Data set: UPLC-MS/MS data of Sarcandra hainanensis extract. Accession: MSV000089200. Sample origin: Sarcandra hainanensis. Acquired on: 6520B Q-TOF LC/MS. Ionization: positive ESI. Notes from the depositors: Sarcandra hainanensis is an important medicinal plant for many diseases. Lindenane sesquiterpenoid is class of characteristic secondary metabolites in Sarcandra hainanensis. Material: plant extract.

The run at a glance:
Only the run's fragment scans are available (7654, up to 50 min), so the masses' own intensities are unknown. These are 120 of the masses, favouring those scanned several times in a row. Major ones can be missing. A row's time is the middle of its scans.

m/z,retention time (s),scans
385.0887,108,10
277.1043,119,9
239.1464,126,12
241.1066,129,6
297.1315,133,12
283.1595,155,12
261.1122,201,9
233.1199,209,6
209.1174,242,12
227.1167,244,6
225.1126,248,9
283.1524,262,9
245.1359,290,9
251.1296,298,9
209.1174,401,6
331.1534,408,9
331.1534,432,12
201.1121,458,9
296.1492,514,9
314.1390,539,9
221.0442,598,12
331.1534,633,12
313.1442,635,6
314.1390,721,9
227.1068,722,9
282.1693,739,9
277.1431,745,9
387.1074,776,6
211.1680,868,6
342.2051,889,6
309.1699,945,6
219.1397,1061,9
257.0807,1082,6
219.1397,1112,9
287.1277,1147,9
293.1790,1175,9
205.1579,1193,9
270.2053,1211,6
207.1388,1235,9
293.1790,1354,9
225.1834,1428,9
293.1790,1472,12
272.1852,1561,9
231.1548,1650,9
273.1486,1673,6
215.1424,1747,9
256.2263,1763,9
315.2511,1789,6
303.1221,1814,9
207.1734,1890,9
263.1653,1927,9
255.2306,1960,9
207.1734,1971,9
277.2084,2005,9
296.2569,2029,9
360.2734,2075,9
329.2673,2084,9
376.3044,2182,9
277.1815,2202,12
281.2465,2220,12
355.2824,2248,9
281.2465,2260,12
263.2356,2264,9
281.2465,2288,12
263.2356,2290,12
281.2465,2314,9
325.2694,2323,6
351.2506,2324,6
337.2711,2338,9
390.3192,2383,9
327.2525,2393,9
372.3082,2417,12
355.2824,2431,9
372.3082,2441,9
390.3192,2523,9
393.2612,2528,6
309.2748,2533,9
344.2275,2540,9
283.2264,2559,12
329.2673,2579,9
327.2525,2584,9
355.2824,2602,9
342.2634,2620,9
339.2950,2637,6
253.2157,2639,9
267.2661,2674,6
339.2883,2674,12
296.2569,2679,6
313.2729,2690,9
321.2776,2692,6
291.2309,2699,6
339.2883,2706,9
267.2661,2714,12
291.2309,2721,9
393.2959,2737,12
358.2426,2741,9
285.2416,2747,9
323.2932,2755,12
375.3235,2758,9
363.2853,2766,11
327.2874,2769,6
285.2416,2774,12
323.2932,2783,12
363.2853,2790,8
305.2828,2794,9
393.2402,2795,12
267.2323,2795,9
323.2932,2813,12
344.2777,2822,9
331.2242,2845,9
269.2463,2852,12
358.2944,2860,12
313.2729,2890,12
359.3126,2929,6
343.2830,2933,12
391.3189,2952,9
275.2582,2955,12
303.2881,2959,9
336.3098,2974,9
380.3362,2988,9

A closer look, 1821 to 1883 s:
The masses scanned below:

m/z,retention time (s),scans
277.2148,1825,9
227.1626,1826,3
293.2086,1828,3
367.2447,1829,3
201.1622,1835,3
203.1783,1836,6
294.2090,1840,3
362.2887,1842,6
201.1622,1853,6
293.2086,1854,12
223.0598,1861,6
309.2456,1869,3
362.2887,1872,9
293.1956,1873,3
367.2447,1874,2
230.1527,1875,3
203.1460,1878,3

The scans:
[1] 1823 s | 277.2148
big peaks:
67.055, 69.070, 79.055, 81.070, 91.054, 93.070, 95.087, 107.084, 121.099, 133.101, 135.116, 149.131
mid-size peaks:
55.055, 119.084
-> The ion is C18H29O2+.
Fragment ions: 149.131 C11H17+; 135.116 C10H15+; 119.084 C9H11+; 107.084 C8H11+; 93.070 C7H9+; 91.054 C7H7+; 81.070 C6H9+; 79.055 C6H7+; 69.070 C5H9+; 67.055 C5H7+; 55.055 C4H7+

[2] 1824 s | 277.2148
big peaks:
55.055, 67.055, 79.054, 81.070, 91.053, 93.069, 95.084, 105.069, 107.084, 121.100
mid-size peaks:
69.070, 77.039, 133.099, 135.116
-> The ion is C18H29O2+.
Fragment ions: 135.116 C10H15+; 107.084 C8H11+; 105.069 C8H9+; 95.084 C7H11+; 93.069 C7H9+; 91.053 C7H7+; 81.070 C6H9+; 79.054 C6H7+; 77.039 C6H5+; 69.070 C5H9+; 67.055 C5H7+; 55.055 C4H7+

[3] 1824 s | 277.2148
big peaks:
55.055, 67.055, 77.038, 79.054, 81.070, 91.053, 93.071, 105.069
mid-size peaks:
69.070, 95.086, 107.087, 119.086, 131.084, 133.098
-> The ion is C18H29O2+.
Fragment ions: 119.086 C9H11+; 105.069 C8H9+; 95.086 C7H11+; 93.071 C7H9+; 91.053 C7H7+; 81.070 C6H9+; 79.054 C6H7+; 77.038 C6H5+; 69.070 C5H9+; 67.055 C5H7+; 55.055 C4H7+

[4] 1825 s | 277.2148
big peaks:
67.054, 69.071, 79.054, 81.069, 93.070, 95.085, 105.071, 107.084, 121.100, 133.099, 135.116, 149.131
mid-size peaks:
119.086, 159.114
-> The ion is C18H29O2+. Class: Fatty Acyls.
Fragment ions: 149.131 C11H17+; 135.116 C10H15+; 119.086 C9H11+; 107.084 C8H11+; 95.085 C7H11+; 93.070 C7H9+; 81.069 C6H9+; 79.054 C6H7+; 67.054 C5H7+

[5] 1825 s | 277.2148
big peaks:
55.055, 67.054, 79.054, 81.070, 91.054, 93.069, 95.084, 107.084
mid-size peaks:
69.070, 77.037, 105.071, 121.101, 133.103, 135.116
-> The ion is C18H29O2+.
Fragment ions: 135.116 C10H15+; 107.084 C8H11+; 105.071 C8H9+; 95.084 C7H11+; 93.069 C7H9+; 91.054 C7H7+; 81.070 C6H9+; 79.054 C6H7+; 77.037 C6H5+; 69.070 C5H9+; 67.054 C5H7+; 55.055 C4H7+

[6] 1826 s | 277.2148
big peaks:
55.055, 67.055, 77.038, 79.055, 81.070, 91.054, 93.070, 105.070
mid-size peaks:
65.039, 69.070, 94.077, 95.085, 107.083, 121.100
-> The ion is C18H29O2+.
Fragment ions: 105.070 C8H9+; 95.085 C7H11+; 93.070 C7H9+; 91.054 C7H7+; 81.070 C6H9+; 79.055 C6H7+; 77.038 C6H5+; 69.070 C5H9+; 67.055 C5H7+; 65.039 C5H5+; 55.055 C4H7+

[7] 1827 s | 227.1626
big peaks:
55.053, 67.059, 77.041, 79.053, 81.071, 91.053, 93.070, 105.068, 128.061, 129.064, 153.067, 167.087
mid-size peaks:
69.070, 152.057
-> The ion is C13H23O3+. This scan alone may not settle the call. Much of the strong signal is not assigned to this ion.

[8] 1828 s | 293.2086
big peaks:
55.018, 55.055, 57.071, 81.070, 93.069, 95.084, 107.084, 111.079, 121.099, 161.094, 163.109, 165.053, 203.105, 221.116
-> C18H29O3+; most likely C18H28O3 as [M+H]+. No structure assigned.
Fragment ions: 221.116 C13H17O3+ loss of C5H12; 165.053 C9H9O3+; 161.094 C11H13O+; 111.079 C7H11O+; 107.084 C8H11+; 95.084 C7H11+; 93.069 C7H9+; 81.070 C6H9+; 57.071 C4H9+; 55.055 C4H7+; 55.018 C3H3O+

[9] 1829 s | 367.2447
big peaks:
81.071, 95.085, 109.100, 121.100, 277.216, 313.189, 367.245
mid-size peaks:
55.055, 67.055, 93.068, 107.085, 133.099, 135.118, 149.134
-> Best ion formula, uncertain: C21H35O5+.
Fragment ions: 367.245 C21H35O5+ (precursor); 277.216 C18H29O2+ loss of C3H6O3; 135.118 C10H15+; 109.100 C8H13+; 107.085 C8H11+; 95.085 C7H11+; 93.068 C7H9+; 81.071 C6H9+; 67.055 C5H7+; 55.055 C4H7+

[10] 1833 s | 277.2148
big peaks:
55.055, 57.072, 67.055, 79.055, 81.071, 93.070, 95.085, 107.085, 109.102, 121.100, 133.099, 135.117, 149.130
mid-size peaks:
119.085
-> The ion is C18H29O2+. Class: Fatty Acyls.
Fragment ions: 149.130 C11H17+; 135.117 C10H15+; 119.085 C9H11+; 109.102 C8H13+; 107.085 C8H11+; 95.085 C7H11+; 93.070 C7H9+; 81.071 C6H9+; 79.055 C6H7+; 67.055 C5H7+; 55.055 C4H7+

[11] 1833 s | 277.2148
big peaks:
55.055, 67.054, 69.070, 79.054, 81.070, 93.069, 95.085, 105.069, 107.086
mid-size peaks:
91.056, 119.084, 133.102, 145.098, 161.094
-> The ion is C18H29O2+.
Fragment ions: 161.094 C11H13O+; 119.084 C9H11+; 107.086 C8H11+; 105.069 C8H9+; 95.085 C7H11+; 93.069 C7H9+; 81.070 C6H9+; 79.054 C6H7+; 69.070 C5H9+; 67.054 C5H7+; 55.055 C4H7+

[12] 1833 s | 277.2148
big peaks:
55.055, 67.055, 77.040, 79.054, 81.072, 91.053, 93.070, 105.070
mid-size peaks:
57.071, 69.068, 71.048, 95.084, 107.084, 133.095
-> The ion is C18H29O2+.
Fragment ions: 107.084 C8H11+; 105.070 C8H9+; 95.084 C7H11+; 93.070 C7H9+; 91.053 C7H7+; 79.054 C6H7+; 77.040 C6H5+; 71.048 C4H7O+; 69.068 C5H9+; 67.055 C5H7+; 57.071 C4H9+; 55.055 C4H7+

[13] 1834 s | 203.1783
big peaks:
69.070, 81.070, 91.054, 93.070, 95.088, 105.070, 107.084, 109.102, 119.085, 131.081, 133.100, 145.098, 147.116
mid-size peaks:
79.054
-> The ion is C15H23+.
Fragment ions: 147.116 C11H15+ loss of C4H8; 119.085 C9H11+ loss of C6H12; 107.084 C8H11+ loss of C7H12; 105.070 C8H9+ loss of C7H14; 93.070 C7H9+; 91.054 C7H7+; 81.070 C6H9+; 79.054 C6H7+; 69.070 C5H9+

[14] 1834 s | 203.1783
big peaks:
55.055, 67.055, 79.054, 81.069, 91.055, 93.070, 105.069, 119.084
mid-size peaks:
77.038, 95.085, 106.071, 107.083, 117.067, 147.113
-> The ion is C15H23+.
Fragment ions: 119.084 C9H11+ loss of C6H12; 105.069 C8H9+ loss of C7H14; 95.085 C7H11+; 93.070 C7H9+; 91.055 C7H7+; 81.069 C6H9+; 79.054 C6H7+; 77.038 C6H5+; 67.055 C5H7+; 55.055 C4H7+

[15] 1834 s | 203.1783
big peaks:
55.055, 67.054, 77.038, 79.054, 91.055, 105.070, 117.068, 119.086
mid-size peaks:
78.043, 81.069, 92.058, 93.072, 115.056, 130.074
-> The ion is C15H23+.
Fragment ions: 119.086 C9H11+ loss of C6H12; 117.068 C9H9+ loss of C6H14; 105.070 C8H9+ loss of C7H14; 91.055 C7H7+; 81.069 C6H9+; 79.054 C6H7+; 77.038 C6H5+; 67.054 C5H7+; 55.055 C4H7+

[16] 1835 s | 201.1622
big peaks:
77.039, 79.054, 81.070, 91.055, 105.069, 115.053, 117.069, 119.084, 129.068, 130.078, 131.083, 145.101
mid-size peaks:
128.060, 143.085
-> The ion is C15H21+.
Fragment ions: 143.085 C11H11+ loss of C4H10; 119.084 C9H11+ loss of C6H10; 117.069 C9H9+ loss of C6H12; 115.053 C9H7+ loss of C6H14; 105.069 C8H9+ loss of C7H12; 91.055 C7H7+; 81.070 C6H9+; 79.054 C6H7+; 77.039 C6H5+

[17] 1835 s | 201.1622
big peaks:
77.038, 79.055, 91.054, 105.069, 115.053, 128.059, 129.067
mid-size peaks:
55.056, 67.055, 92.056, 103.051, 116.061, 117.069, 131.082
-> The ion is C15H21+.
Fragment ions: 117.069 C9H9+ loss of C6H12; 115.053 C9H7+ loss of C6H14; 105.069 C8H9+ loss of C7H12; 91.054 C7H7+; 79.055 C6H7+; 77.038 C6H5+; 67.055 C5H7+

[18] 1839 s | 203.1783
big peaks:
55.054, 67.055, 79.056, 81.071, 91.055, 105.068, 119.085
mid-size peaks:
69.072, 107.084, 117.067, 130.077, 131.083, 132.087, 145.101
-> The ion is C15H23+.
Fragment ions: 119.085 C9H11+ loss of C6H12; 107.084 C8H11+ loss of C7H12; 105.068 C8H9+ loss of C7H14; 91.055 C7H7+; 81.071 C6H9+; 67.055 C5H7+; 55.054 C4H7+

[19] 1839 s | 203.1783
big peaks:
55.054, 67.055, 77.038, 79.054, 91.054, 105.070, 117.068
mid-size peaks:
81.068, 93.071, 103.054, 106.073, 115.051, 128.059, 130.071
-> The ion is C15H23+.
Fragment ions: 105.070 C8H9+ loss of C7H14; 103.054 C8H7+; 93.071 C7H9+; 91.054 C7H7+; 81.068 C6H9+; 79.054 C6H7+; 77.038 C6H5+; 67.055 C5H7+; 55.054 C4H7+

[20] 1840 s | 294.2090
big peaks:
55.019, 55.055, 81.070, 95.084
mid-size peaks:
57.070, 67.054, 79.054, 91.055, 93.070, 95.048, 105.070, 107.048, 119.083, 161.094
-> Low-mass fragments fit 105.070 C8H9+, 93.070 C7H9+, 91.055 C7H7+, 81.070 C6H9+, 79.054 C6H7+, 67.054 C5H7+, 57.070 C4H9+, 55.055 C4H7+, 55.019 C3H3O+. Possible markers: 91.055 (benzyl or tropylium). Tentative formulas, best first: C14H32NO3S+ 0.13.

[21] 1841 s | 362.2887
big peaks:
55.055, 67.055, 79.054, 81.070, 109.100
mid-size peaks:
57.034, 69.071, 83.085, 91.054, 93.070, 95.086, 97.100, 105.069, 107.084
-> Tentatively the lipid FA 18:1;O3 methyl ester (C19H36O5, [M+NH4]+).
Fragment ions: 109.100 C8H13+; 107.084 C8H11+; 105.069 C8H9+; 97.100 C7H13+; 95.086 C7H11+; 93.070 C7H9+; 91.054 C7H7+; 83.085 C6H11+; 81.070 C6H9+; 79.054 C6H7+; 69.071 C5H9+; 67.055 C5H7+; 57.034 C3H5O+; 55.055 C4H7+

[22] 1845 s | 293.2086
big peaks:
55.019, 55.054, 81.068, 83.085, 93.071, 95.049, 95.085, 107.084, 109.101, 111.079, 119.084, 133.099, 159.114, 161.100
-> The ion is C18H29O3+.
Fragment ions: 119.084 C9H11+; 111.079 C7H11O+; 109.101 C8H13+; 107.084 C8H11+; 95.085 C7H11+; 95.049 C6H7O+; 83.085 C6H11+; 55.054 C4H7+; 55.019 C3H3O+

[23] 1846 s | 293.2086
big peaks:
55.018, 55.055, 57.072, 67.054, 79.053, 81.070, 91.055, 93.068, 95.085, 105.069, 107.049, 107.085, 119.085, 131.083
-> The ion is C18H29O3+.
Fragment ions: 119.085 C9H11+; 107.085 C8H11+; 107.049 C7H7O+; 105.069 C8H9+; 95.085 C7H11+; 93.068 C7H9+; 91.055 C7H7+; 81.070 C6H9+; 79.053 C6H7+; 67.054 C5H7+; 55.055 C4H7+; 55.018 C3H3O+

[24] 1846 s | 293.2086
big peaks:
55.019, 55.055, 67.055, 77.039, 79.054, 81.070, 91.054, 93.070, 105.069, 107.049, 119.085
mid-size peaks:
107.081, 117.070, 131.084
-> The ion is C18H29O3+.
Fragment ions: 119.085 C9H11+; 117.070 C9H9+; 107.049 C7H7O+; 105.069 C8H9+; 93.070 C7H9+; 91.054 C7H7+; 81.070 C6H9+; 79.054 C6H7+; 77.039 C6H5+; 67.055 C5H7+; 55.055 C4H7+

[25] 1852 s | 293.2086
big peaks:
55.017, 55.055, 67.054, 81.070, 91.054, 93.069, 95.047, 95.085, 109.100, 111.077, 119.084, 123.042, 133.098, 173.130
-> The ion is C18H29O3+.
Fragment ions: 123.042 C7H7O2+; 119.084 C9H11+; 109.100 C8H13+; 95.085 C7H11+; 95.047 C6H7O+; 93.069 C7H9+; 91.054 C7H7+; 81.070 C6H9+; 67.054 C5H7+; 55.055 C4H7+; 55.017 C3H3O+

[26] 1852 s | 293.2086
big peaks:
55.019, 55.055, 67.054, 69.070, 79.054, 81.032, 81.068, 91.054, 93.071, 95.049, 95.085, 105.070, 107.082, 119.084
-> The ion is C18H29O3+.
Fragment ions: 119.084 C9H11+; 105.070 C8H9+; 95.085 C7H11+; 95.049 C6H7O+; 93.071 C7H9+; 91.054 C7H7+; 81.068 C6H9+; 81.032 C5H5O+; 79.054 C6H7+; 69.070 C5H9+; 67.054 C5H7+; 55.055 C4H7+; 55.019 C3H3O+

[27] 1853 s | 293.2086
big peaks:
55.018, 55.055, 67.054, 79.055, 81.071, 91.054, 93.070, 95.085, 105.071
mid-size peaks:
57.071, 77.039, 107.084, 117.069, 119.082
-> The ion is C18H29O3+.
Fragment ions: 117.069 C9H9+; 107.084 C8H11+; 105.071 C8H9+; 95.085 C7H11+; 93.070 C7H9+; 91.054 C7H7+; 81.071 C6H9+; 79.055 C6H7+; 77.039 C6H5+; 67.054 C5H7+; 57.071 C4H9+; 55.055 C4H7+; 55.018 C3H3O+

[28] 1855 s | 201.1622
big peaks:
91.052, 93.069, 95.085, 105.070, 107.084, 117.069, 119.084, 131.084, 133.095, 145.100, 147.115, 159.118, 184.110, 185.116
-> The ion is C15H21+.
Fragment ions: 147.115 C11H15+ loss of C4H6; 119.084 C9H11+ loss of C6H10; 117.069 C9H9+ loss of C6H12; 107.084 C8H11+ loss of C7H10; 105.070 C8H9+ loss of C7H12; 95.085 C7H11+; 93.069 C7H9+

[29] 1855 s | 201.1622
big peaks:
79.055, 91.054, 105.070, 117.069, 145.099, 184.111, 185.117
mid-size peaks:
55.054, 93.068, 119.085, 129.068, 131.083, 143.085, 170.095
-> Best ion formula, uncertain: C15H21+.
Fragment ions: 143.085 C11H11+ loss of C4H10; 119.085 C9H11+ loss of C6H10; 117.069 C9H9+ loss of C6H12; 105.070 C8H9+ loss of C7H12; 93.068 C7H9+; 91.054 C7H7+; 79.055 C6H7+; 55.054 C4H7+

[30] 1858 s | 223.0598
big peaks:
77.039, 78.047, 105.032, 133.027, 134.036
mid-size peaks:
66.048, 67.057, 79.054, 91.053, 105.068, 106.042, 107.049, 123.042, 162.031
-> [M+H]+ of C11H10O5; probably Isofraxidin, COc1cc2ccc(=O)oc2c(OC)c1O or a near isomer. Class: Coumarins and derivatives.
Possible structures for C11H10O5 [M+H]+ (probability): Isofraxidin, COc1cc2ccc(=O)oc2c(OC)c1O: 8%; Fraxidin, COc1cc2ccc(=O)oc2c(O)c1OC: 8%; not listed: 84%
Fragment ions: 133.027 C8H5O2+ loss of C3H6O3; 123.042 C7H7O2+; 107.049 C7H7O+; 105.032 C7H5O+; 91.053 C7H7+; 79.054 C6H7+; 77.039 C6H5+

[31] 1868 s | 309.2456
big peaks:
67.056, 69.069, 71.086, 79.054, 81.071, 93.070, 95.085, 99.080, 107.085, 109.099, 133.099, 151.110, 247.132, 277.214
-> Low-mass fragments fit 107.085 C8H11+, 95.085 C7H11+, 93.070 C7H9+, 79.054 C6H7+, 71.086 C5H11+, 69.069 C5H9+.

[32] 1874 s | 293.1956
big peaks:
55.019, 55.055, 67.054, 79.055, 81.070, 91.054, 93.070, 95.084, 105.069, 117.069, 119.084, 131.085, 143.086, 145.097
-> Low-mass fragments fit 117.069 C9H9+, 105.069 C8H9+, 93.070 C7H9+, 91.054 C7H7+, 81.070 C6H9+, 79.055 C6H7+, 67.054 C5H7+, 55.055 C4H7+, 55.019 C3H3O+. Possible markers: 91.054 (benzyl or tropylium). Tentative formulas, best first: C14H29O6+ 0.36; C15H25N4O2+ 0.30.

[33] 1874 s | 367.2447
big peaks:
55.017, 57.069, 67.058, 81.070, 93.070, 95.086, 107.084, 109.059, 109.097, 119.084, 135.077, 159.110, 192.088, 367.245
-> Tentatively the lipid FA 19:1;O3 (C19H36O5, [M+Na]+). Another ion of the same compound would help confirm this.
Fragment ions: 367.245 C19H36NaO5+ (precursor); 135.077 C7H12NaO+; 107.084 C8H11+; 95.086 C7H11+; 93.070 C7H9+; 81.070 C6H9+; 57.069 C4H9+; 55.017 C3H3O+

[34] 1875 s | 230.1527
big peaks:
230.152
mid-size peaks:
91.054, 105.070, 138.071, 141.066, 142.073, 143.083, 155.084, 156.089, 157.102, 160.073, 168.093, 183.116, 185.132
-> Best ion formula, uncertain: C15H20NO+.
Fragment ions: 230.152 C15H20NO+ (precursor); 185.132 C14H17+ loss of CH3NO; 183.116 C14H15+ loss of CH5NO; 155.084 C12H11+ loss of C3H9NO; 105.070 C8H9+; 91.054 C7H7+

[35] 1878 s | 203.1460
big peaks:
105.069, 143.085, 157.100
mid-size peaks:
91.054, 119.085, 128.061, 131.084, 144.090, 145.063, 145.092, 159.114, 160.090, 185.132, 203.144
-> No annotation.

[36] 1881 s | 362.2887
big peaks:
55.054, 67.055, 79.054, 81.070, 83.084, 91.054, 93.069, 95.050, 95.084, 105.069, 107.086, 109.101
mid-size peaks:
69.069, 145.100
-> Tentatively the lipid FA 18:1;O3 methyl ester (C19H36O5, [M+NH4]+).
Fragment ions: 109.101 C8H13+; 107.086 C8H11+; 105.069 C8H9+; 95.084 C7H11+; 95.050 C6H7O+; 93.069 C7H9+; 91.054 C7H7+; 83.084 C6H11+; 81.070 C6H9+; 79.054 C6H7+; 69.069 C5H9+; 67.055 C5H7+; 55.054 C4H7+

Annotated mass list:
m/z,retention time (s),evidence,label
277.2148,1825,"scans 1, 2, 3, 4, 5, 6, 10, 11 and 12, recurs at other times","C18H29O2+ (perhaps background, or a peak's tail)"
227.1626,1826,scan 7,probably C13H23O3+ (the spectrum may be mixed)
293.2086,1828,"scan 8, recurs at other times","probably C18H28O3 [M+H]+ (perhaps background, or a peak's tail)"
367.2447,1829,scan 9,tentatively C21H35O5+
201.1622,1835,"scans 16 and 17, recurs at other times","C15H21+ (perhaps background, or a peak's tail)"
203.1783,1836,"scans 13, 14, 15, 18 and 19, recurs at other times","C15H23+ (perhaps background, or a peak's tail)"
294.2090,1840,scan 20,no label
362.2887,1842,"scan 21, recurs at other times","tentatively FA 18:1;O3 methyl ester, C19H36O5 [M+NH4]+ (perhaps background, or a peak's tail)"
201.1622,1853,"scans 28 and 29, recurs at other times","C15H21+ (perhaps background, or a peak's tail)"
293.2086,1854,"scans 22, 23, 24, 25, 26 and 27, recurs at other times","C18H29O3+ (perhaps background, or a peak's tail)"
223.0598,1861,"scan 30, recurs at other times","likely Isofraxidin or an isomer, C11H10O5 [M+H]+ (perhaps background, or a peak's tail)"
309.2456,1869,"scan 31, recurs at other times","no label (perhaps background, or a peak's tail)"
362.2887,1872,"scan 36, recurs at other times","tentatively FA 18:1;O3 methyl ester, C19H36O5 [M+NH4]+ (perhaps background, or a peak's tail)"
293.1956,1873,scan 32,no label
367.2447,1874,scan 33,"tentatively FA 19:1;O3, C19H36O5 [M+Na]+"
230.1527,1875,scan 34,tentatively C15H20NO+
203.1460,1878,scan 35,no label